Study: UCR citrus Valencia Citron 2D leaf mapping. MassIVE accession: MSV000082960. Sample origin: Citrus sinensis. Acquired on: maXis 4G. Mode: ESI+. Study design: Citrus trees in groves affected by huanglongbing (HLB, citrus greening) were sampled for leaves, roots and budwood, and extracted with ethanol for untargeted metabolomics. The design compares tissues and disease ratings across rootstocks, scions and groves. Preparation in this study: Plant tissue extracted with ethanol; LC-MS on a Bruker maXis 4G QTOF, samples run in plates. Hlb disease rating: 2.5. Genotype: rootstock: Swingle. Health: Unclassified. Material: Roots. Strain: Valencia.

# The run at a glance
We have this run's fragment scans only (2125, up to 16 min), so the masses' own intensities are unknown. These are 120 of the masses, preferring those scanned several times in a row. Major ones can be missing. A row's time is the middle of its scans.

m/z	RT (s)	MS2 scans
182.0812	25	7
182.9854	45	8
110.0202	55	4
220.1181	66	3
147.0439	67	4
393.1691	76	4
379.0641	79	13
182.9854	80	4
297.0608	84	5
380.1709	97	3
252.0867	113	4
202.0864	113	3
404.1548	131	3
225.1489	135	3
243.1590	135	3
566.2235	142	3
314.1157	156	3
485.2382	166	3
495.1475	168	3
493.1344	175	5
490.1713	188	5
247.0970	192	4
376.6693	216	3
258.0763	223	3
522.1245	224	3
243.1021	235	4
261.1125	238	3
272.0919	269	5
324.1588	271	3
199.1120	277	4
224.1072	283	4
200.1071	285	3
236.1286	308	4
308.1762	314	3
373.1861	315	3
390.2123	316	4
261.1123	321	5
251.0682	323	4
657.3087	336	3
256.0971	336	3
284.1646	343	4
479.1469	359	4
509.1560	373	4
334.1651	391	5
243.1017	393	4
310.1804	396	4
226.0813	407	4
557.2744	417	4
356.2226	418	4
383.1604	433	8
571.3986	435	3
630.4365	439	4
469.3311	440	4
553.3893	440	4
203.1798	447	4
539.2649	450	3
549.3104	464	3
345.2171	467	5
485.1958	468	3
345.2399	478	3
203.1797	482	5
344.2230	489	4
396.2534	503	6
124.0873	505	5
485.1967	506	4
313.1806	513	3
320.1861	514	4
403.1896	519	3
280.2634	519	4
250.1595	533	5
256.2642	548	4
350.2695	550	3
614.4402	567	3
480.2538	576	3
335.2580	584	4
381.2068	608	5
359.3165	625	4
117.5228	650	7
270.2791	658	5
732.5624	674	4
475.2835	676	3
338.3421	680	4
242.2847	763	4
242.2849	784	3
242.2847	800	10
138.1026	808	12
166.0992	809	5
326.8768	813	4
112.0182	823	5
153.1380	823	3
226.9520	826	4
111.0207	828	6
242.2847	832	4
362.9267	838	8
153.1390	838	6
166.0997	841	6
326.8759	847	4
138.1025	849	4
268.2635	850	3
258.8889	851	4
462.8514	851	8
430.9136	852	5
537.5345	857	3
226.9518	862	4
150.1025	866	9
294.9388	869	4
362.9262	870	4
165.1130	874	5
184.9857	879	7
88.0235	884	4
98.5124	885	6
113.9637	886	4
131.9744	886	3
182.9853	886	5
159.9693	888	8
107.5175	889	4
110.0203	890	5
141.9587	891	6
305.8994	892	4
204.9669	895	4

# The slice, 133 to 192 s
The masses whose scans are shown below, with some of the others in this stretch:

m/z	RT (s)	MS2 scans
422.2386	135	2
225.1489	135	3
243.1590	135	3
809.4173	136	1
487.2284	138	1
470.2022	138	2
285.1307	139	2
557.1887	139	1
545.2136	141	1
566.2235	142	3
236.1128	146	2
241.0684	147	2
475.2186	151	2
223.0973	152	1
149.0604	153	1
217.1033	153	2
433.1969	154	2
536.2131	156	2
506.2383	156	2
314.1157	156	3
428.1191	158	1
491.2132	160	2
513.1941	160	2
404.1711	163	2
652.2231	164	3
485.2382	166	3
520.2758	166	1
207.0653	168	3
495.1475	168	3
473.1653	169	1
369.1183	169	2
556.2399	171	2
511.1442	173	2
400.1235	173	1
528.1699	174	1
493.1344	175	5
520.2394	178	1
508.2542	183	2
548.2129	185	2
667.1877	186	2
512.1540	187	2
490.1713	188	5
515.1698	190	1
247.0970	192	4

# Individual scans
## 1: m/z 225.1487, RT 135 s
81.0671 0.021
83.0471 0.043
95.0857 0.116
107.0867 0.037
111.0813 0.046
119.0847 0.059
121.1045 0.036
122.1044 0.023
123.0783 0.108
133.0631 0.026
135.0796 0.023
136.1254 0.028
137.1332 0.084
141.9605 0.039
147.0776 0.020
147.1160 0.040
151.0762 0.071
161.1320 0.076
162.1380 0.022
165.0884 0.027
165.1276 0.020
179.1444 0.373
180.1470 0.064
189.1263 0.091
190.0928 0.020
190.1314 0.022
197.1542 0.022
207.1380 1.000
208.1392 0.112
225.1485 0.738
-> The ion is C13H21O3+.
Assigned peaks:
95.0857 C7H11+
111.0813 C7H11O+
119.0847 C9H11+
137.1332 C10H17+
151.0762 C9H11O2+
161.1320 C12H17+
179.1444 C12H19O+
189.1263 C13H17O+
207.1380 C13H19O2+
225.1485 C13H21O3+ precursor

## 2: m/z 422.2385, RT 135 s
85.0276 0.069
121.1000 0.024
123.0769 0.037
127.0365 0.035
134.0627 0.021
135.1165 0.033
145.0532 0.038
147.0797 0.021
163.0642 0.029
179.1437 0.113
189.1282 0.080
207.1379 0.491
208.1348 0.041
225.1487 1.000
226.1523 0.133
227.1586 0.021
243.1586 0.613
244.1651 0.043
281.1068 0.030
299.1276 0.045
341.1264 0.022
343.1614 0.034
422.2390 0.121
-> Ion C19H36NO9+, likely [M+NH4]+ of C19H32O9; structure open.
Assigned peaks:
85.0276 C4H5O2+
179.1437 C12H19O+
189.1282 C13H17O+
207.1379 C13H19O2+
208.1348 C12H18NO2+
225.1487 C13H21O3+
243.1586 C13H23O4+
422.2390 C19H36NO9+ precursor

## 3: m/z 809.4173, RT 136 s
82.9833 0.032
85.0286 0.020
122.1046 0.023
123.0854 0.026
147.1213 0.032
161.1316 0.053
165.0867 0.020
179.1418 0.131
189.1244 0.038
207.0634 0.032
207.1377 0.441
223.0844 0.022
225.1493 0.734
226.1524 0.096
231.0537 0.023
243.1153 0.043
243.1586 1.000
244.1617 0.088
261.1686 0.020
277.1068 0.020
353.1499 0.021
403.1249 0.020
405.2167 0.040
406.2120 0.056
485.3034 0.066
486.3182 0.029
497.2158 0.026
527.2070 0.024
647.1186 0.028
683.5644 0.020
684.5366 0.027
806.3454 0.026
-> Elutes with scan 2, and together they fit one molecule, C19H32O9, as [M+NH4]+ there and [2M+H]+ here. That would make the ion C38H65O18+.
Assigned peaks:
161.1316 C12H17+
179.1418 C12H19O+
207.1377 C13H19O2+
225.1493 C13H21O3+
243.1153 C19H15+
243.1586 C13H23O4+

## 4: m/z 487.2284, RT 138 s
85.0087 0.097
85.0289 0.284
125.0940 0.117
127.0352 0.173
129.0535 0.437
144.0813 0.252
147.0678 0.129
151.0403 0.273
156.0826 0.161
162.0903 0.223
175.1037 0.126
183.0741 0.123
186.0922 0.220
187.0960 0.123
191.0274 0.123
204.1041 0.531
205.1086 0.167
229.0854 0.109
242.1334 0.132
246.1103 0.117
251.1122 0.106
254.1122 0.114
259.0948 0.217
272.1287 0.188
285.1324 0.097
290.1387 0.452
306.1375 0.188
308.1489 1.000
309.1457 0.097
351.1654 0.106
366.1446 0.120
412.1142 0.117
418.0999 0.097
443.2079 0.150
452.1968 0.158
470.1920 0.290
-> Ion formula probably C22H35N2O10+. Another ion of the same compound would help confirm this.
Assigned peaks:
85.0289 C4H5O2+
129.0535 C6H9O3+
144.0813 C10H10N+
151.0403 C8H7O3+
162.0903 C10H12NO+
186.0922 C12H12NO+
187.0960 C9H15O4+
204.1041 C12H14NO2+
229.0854 C14H13O3+
251.1122 C10H19O7+
285.1324 C14H21O6+
290.1387 C16H20NO4+
308.1489 C16H22NO5+
309.1457 C15H21N2O5+
351.1654 C15H27O9+

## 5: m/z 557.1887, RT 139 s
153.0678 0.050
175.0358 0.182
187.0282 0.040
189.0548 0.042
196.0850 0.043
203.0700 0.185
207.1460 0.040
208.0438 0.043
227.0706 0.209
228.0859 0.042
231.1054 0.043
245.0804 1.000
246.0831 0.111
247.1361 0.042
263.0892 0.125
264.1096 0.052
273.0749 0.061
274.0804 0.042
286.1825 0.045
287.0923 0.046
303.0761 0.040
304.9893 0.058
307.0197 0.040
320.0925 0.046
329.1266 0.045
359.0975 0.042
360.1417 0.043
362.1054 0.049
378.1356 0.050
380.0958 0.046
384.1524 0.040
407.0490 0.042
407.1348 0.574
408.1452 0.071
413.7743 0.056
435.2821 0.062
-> Ion C25H33O14+, likely [M+H]+ of C25H32O14; structure open.
Assigned peaks:
189.0548 C11H9O3+
203.0700 C12H11O3+
227.0706 C14H11O3+
245.0804 C14H13O4+
273.0749 C15H13O5+
287.0923 C16H15O5+
329.1266 C15H21O8+
359.0975 C15H19O10+
407.0490 C14H15O14+
407.1348 C20H23O9+
Chance of each structure for C25H32O14 [M+H]+:
0.09 CC1(C)Oc2ccc3ccc(=O)oc3c2C(OC2OCC(O)C(O)C2O)C1OC1OC(CO)C(O)C(O)C1O (in silico)
0.07 CC1(C)Oc2ccc3ccc(=O)oc3c2C(O)C1OC1OC(COC2OCC(O)(CO)C2O)C(O)C(O)C1O
0.05 CC(C)(OC1OC(COC2OCC(O)(CO)C2O)C(O)C(O)C1O)C1Oc2ccc3ccc(=O)oc3c2C1O
0.79 other

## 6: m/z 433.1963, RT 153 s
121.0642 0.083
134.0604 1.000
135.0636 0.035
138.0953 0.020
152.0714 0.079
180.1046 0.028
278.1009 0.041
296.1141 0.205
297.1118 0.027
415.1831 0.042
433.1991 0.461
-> Ion C22H29N2O7+, likely [M+H]+ of C22H28N2O7; structure open.
Assigned peaks:
121.0642 C8H9O+
134.0604 C8H8NO+
152.0714 C8H10NO2+
278.1009 C14H16NO5+
296.1141 C14H18NO6+
433.1991 C22H29N2O7+ precursor
Chance of each structure for C22H28N2O7 [M+H]+:
0.19 CNc1ccccc1C(=O)OCC1OC(Oc2ccc(CCN)cc2)C(O)C(O)C1O (in silico)
0.81 other

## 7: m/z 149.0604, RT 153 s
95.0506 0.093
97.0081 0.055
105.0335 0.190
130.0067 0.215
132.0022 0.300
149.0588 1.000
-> Ion formula probably C9H9O2+.

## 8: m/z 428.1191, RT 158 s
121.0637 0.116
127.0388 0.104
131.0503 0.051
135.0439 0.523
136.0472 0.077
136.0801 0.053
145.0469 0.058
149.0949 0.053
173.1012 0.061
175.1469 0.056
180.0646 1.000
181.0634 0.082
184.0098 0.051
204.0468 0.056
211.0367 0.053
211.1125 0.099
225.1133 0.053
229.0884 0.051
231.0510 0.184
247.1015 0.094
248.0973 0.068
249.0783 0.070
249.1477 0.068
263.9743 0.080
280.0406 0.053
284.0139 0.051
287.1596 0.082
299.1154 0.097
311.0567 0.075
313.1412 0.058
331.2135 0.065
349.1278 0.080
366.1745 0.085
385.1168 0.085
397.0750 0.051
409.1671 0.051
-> Formula candidates: C18H22NO11+, score 0.67. Assuming C18H22NO11+: assigned product ions: 397.0750 C17H17O11+, 385.1168 C17H21O10+, 311.0567 C17H11O6+, 249.1477 C15H21O3+, 231.0510 C9H11O7+, 225.1133 C12H17O4+, 211.1125 C15H15O+, 184.0098 C3H6NO8+, 181.0634 C13H9O+, 180.0646 C9H10NO3+, 175.1469 C13H19+, 149.0949 C10H13O+, 135.0439 C8H7O2+, 131.0503 C9H7O+, 127.0388 C6H7O3+, 121.0637 C8H9O+.

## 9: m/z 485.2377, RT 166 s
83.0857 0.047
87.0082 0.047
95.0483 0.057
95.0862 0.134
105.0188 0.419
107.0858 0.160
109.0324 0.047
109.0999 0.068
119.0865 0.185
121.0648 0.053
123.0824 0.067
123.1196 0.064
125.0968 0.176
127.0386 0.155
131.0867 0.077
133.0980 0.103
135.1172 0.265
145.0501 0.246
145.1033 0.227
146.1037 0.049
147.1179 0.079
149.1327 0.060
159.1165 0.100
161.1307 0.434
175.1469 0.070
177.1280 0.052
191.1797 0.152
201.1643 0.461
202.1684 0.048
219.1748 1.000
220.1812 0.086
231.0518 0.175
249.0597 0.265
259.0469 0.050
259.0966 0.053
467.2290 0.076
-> The ion is C24H37O10+. Likely class: Prenol lipids.
Assigned peaks:
83.0857 C6H11+
87.0082 C3H3O3+
95.0483 C6H7O+
95.0862 C7H11+
105.0188 C3H5O4+
107.0858 C8H11+
109.0999 C8H13+
119.0865 C9H11+
121.0648 C8H9O+
125.0968 C8H13O+
127.0386 C6H7O3+
131.0867 C10H11+
135.1172 C10H15+
145.0501 C6H9O4+
147.1179 C11H15+
149.1327 C11H17+
159.1165 C12H15+
175.1469 C13H19+
177.1280 C12H17O+
191.1797 C14H23+
201.1643 C15H21+
219.1748 C15H23O+
231.0518 C9H11O7+
249.0597 C9H13O8+
259.0469 C10H11O8+
259.0966 C15H15O4+
467.2290 C24H35O9+

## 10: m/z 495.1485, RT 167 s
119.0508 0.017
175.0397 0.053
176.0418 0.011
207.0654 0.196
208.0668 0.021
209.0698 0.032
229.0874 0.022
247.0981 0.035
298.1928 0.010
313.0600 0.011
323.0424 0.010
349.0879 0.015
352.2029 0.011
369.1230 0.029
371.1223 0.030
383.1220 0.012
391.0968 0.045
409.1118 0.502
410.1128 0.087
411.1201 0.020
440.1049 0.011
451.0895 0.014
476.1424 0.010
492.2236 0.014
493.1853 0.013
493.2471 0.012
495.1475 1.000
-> [M+Na]+ of C21H28O12; probably COc1cc(C=CC(=O)OCC2OC(OC(C)(C)C(=O)O)C(O)C(O)C2O)cc(OC)c1O or a near isomer.
Assigned peaks:
175.0397 C10H7O3+
207.0654 C11H11O4+
229.0874 C14H13O3+
247.0981 C14H15O4+
371.1223 C13H23O12+
495.1475 C21H28NaO12+ precursor

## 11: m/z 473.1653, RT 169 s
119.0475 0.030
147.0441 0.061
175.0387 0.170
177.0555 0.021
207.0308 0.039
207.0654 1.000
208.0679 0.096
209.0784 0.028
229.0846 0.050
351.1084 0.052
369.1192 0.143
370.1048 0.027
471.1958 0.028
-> Comes out with scan 10, and the two masses fit one molecule, C21H28O12, as [M+Na]+ there and [M+H]+ here. That would make the ion C21H29O12+.
Assigned peaks:
147.0441 C9H7O2+
175.0387 C10H7O3+
207.0654 C11H11O4+
229.0846 C14H13O3+
351.1084 C17H19O8+
369.1192 C17H21O9+
Chance of each structure for C21H28O12 [M+H]+:
0.52 COc1cc(C=CC(=O)OCC2OC(OC(C)(C)C(=O)O)C(O)C(O)C2O)cc(OC)c1O
0.48 other

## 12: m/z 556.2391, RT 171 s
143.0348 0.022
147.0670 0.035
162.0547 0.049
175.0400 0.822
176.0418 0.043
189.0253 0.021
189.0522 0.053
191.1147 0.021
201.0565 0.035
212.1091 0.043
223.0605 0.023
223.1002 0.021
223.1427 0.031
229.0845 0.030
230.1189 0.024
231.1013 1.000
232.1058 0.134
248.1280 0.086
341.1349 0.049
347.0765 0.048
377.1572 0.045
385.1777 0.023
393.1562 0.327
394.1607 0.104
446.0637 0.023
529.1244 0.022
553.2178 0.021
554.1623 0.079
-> Ion C26H38NO12+, likely [M+NH4]+ of C26H34O12; structure open.
Assigned peaks:
162.0547 C9H8NO2+
175.0400 C10H7O3+
212.1091 C14H14NO+
231.1013 C14H15O3+
248.1280 C14H18NO3+
377.1572 C20H25O7+
393.1562 C20H25O8+
Chance of each structure for C26H34O12 [M+NH4]+:
0.15 CC(C)=CCc1c(OC2OC(COC3OC(C)C(O)C(O)C3O)C(O)C(O)C2O)ccc2ccc(=O)oc12 (in silico)
0.05 CC(C)=CCc1cc2ccc(=O)oc2cc1OC1OC(COC2OC(C)C(O)C(O)C2O)C(O)C(O)C1O (in silico)
0.80 other

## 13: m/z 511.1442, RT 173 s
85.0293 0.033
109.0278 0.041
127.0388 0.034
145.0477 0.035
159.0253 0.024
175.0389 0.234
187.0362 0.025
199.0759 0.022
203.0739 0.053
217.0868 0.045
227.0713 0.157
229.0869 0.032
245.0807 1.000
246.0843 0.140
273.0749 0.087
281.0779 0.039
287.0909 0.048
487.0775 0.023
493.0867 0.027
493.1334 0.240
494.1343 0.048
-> Ion C23H27O13+, likely [M+H]+ of C23H26O13; structure open.
Assigned peaks:
109.0278 C6H5O2+
175.0389 C10H7O3+
217.0868 C13H13O3+
227.0713 C14H11O3+
245.0807 C14H13O4+
273.0749 C15H13O5+
287.0909 C16H15O5+
493.1334 C23H25O12+
Chance of each structure for C23H26O13 [M+H]+:
0.14 CC1(C)Oc2ccc3ccc(=O)oc3c2C(O)C1OC1OC(COC(=O)CC(=O)O)C(O)C(O)C1O (in silico)
0.86 other

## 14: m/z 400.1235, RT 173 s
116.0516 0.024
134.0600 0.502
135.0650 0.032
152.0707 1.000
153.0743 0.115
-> Ion C17H22NO10+, likely [M+H]+ of C17H21NO10; structure open.
Assigned peaks:
134.0600 C8H8NO+
152.0707 C8H10NO2+
Chance of each structure for C17H21NO10 [M+H]+:
0.14 CNc1ccccc1C(=O)OC1OC(COC(=O)CC(=O)O)C(O)C(O)C1O (in silico)
0.86 other

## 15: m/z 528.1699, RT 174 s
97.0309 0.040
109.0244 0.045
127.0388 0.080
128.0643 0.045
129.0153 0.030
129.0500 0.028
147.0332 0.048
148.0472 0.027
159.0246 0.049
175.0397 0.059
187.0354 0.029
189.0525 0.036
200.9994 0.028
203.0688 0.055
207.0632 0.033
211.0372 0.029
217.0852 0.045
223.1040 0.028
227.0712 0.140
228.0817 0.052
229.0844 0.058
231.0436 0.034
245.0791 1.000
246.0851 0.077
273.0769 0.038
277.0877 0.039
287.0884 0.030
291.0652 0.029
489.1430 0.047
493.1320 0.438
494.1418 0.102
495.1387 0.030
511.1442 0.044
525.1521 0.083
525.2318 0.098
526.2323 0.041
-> Comes out with scan 13, and together they fit one molecule, C23H26O13, as [M+H]+ there and [M+NH4]+ here. So this ion is probably C23H30NO13+.
Assigned peaks:
127.0388 C6H7O3+
175.0397 C10H7O3+
203.0688 C12H11O3+
217.0852 C13H13O3+
227.0712 C14H11O3+
228.0817 C17H10N+
229.0844 C14H13O3+
245.0791 C14H13O4+
493.1320 C23H25O12+
511.1442 C23H27O13+
Chance of each structure for C23H26O13 [M+NH4]+:
0.16 CC1(C)Oc2ccc3ccc(=O)oc3c2C(O)C1OC1OC(COC(=O)CC(=O)O)C(O)C(O)C1O (in silico)
0.84 other

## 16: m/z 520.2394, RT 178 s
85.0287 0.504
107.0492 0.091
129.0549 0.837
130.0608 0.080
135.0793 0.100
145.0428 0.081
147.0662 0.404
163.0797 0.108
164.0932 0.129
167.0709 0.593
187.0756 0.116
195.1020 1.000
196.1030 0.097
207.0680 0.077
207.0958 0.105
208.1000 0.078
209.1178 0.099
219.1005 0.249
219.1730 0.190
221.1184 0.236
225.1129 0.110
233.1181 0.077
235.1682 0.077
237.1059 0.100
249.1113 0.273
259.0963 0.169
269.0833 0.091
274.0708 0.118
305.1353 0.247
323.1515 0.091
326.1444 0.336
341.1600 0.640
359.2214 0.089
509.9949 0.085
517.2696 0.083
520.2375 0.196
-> The ion is C23H38NO12+.
Assigned peaks:
85.0287 C4H5O2+
107.0492 C7H7O+
129.0549 C6H9O3+
135.0793 C9H11O+
147.0662 C6H11O4+
164.0932 C6H14NO4+
167.0709 C9H11O3+
187.0756 C12H11O2+
195.1020 C11H15O3+
209.1178 C12H17O3+
219.1005 C13H15O3+
219.1730 C15H23O+
221.1184 C13H17O3+
225.1129 C12H17O4+
233.1181 C14H17O3+
235.1682 C15H23O2+
249.1113 C14H17O4+
259.0963 C15H15O4+
274.0708 C14H12NO5+
326.1444 C12H24NO9+
341.1600 C17H25O7+
359.2214 C22H31O4+
520.2375 C23H38NO12+ precursor

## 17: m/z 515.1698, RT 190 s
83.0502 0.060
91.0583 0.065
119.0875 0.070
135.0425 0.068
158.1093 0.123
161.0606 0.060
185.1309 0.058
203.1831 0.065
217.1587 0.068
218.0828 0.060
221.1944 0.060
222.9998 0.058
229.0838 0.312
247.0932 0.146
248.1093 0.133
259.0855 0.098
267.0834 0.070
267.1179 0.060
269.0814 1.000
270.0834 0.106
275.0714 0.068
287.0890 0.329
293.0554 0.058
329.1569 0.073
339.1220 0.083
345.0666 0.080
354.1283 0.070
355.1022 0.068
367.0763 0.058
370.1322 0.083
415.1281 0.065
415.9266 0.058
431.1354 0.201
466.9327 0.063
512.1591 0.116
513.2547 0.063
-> Ion formula probably C28H28NaO8+. A better scan would help confirm this.
Assigned peaks:
83.0502 C5H7O+
135.0425 C6H8NaO2+
161.0606 C10H9O2+
217.1587 C15H21O+
229.0838 C12H14NaO3+
247.0932 C12H16NaO4+
267.0834 C11H16NaO6+
267.1179 C21H15+
269.0814 C16H13O4+
275.0714 C18H11O3+
287.0890 C14H16NaO5+
293.0554 C19H10NaO2+
329.1569 C23H21O2+

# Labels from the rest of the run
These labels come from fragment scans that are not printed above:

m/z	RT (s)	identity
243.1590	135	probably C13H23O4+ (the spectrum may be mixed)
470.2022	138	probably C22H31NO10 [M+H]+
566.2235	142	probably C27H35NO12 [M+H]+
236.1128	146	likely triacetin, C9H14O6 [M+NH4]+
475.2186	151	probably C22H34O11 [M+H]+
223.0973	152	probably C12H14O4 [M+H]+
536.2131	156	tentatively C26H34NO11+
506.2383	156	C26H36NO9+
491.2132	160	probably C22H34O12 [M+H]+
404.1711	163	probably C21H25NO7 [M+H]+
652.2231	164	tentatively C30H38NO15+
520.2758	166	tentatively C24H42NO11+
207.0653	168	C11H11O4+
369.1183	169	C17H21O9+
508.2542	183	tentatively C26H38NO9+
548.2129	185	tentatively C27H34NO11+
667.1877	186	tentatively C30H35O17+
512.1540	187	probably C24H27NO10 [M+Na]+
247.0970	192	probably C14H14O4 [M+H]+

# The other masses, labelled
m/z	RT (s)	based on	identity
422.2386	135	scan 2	probably C19H32O9 [M+NH4]+
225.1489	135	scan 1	C13H21O3+
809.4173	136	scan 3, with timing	probably [2M+H]+ of the molecule that gives 422.2386 (C19H32O9)
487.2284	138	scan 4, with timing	probably [M+NH4]+ of the molecule that gives 470.2022 (C22H31NO10)
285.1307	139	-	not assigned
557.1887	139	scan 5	probably C25H32O14 [M+H]+
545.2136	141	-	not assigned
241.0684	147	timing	probably [M+Na]+ of the molecule that gives 236.1128 (likely triacetin)
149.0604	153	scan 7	tentatively C9H9O2+
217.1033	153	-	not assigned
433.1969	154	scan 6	probably C22H28N2O7 [M+H]+
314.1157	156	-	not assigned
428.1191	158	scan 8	not assigned
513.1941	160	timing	probably [M+Na]+ of the molecule that gives 491.2132 (C22H34O12)
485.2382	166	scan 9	C24H37O10+
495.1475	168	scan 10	likely COc1cc(C=CC(=O)OCC2OC(OC(C)(C)C(=O)O)C(O)C(O)C2O)cc(OC)c1O or an isomer, C21H28O12 [M+Na]+
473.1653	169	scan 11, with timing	probably [M+H]+ of the molecule that gives 495.1475 (C21H28O12)
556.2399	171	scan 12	probably C26H34O12 [M+NH4]+
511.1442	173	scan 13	probably C23H26O13 [M+H]+
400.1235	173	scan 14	probably C17H21NO10 [M+H]+
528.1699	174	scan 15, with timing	probably [M+NH4]+ of the molecule that gives 511.1442 (C23H26O13)
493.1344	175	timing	probably [M+H-H2O]+ of the molecule that gives 511.1442 (C23H26O13)
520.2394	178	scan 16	C23H38NO12+
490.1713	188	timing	probably [M+H]+ of the molecule that gives 512.1540 (C24H27NO10)
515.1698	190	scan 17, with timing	probably [2M+Na]+ of the molecule that gives 247.0970 (C14H14O4)

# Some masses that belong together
- At 135 s, 2 masses probably come from one molecule, C19H32O9: 422.2386 [M+NH4]+ and 809.4173 [2M+H]+.
- At 138 s, 2 masses probably come from one molecule, C22H31NO10: 470.2022 [M+H]+ and 487.2284 [M+NH4]+.
- At 146 s, 2 masses probably come from one molecule, likely triacetin (C9H14O6): 236.1128 [M+NH4]+ and 241.0684 [M+Na]+.
- At 160 s, 2 masses probably come from one molecule, C22H34O12: 491.2132 [M+H]+ and 513.1941 [M+Na]+.
- At 168 s, 2 masses probably come from one molecule, likely COc1cc(C=CC(=O)OCC2OC(OC(C)(C)C(=O)O)C(O)C(O)C2O)cc(OC)c1O or an isomer (C21H28O12): 495.1475 [M+Na]+ and 473.1653 [M+H]+.
- At 173 s, 3 masses probably come from one molecule, C23H26O13: 511.1442 [M+H]+, 528.1699 [M+NH4]+ and 493.1344 [M+H-H2O]+.
- At 187 s, 2 masses probably come from one molecule, C24H27NO10: 512.1540 [M+Na]+ and 490.1713 [M+H]+.
- At 192 s, 2 masses probably come from one molecule, C14H14O4: 247.0970 [M+H]+ and 515.1698 [2M+Na]+.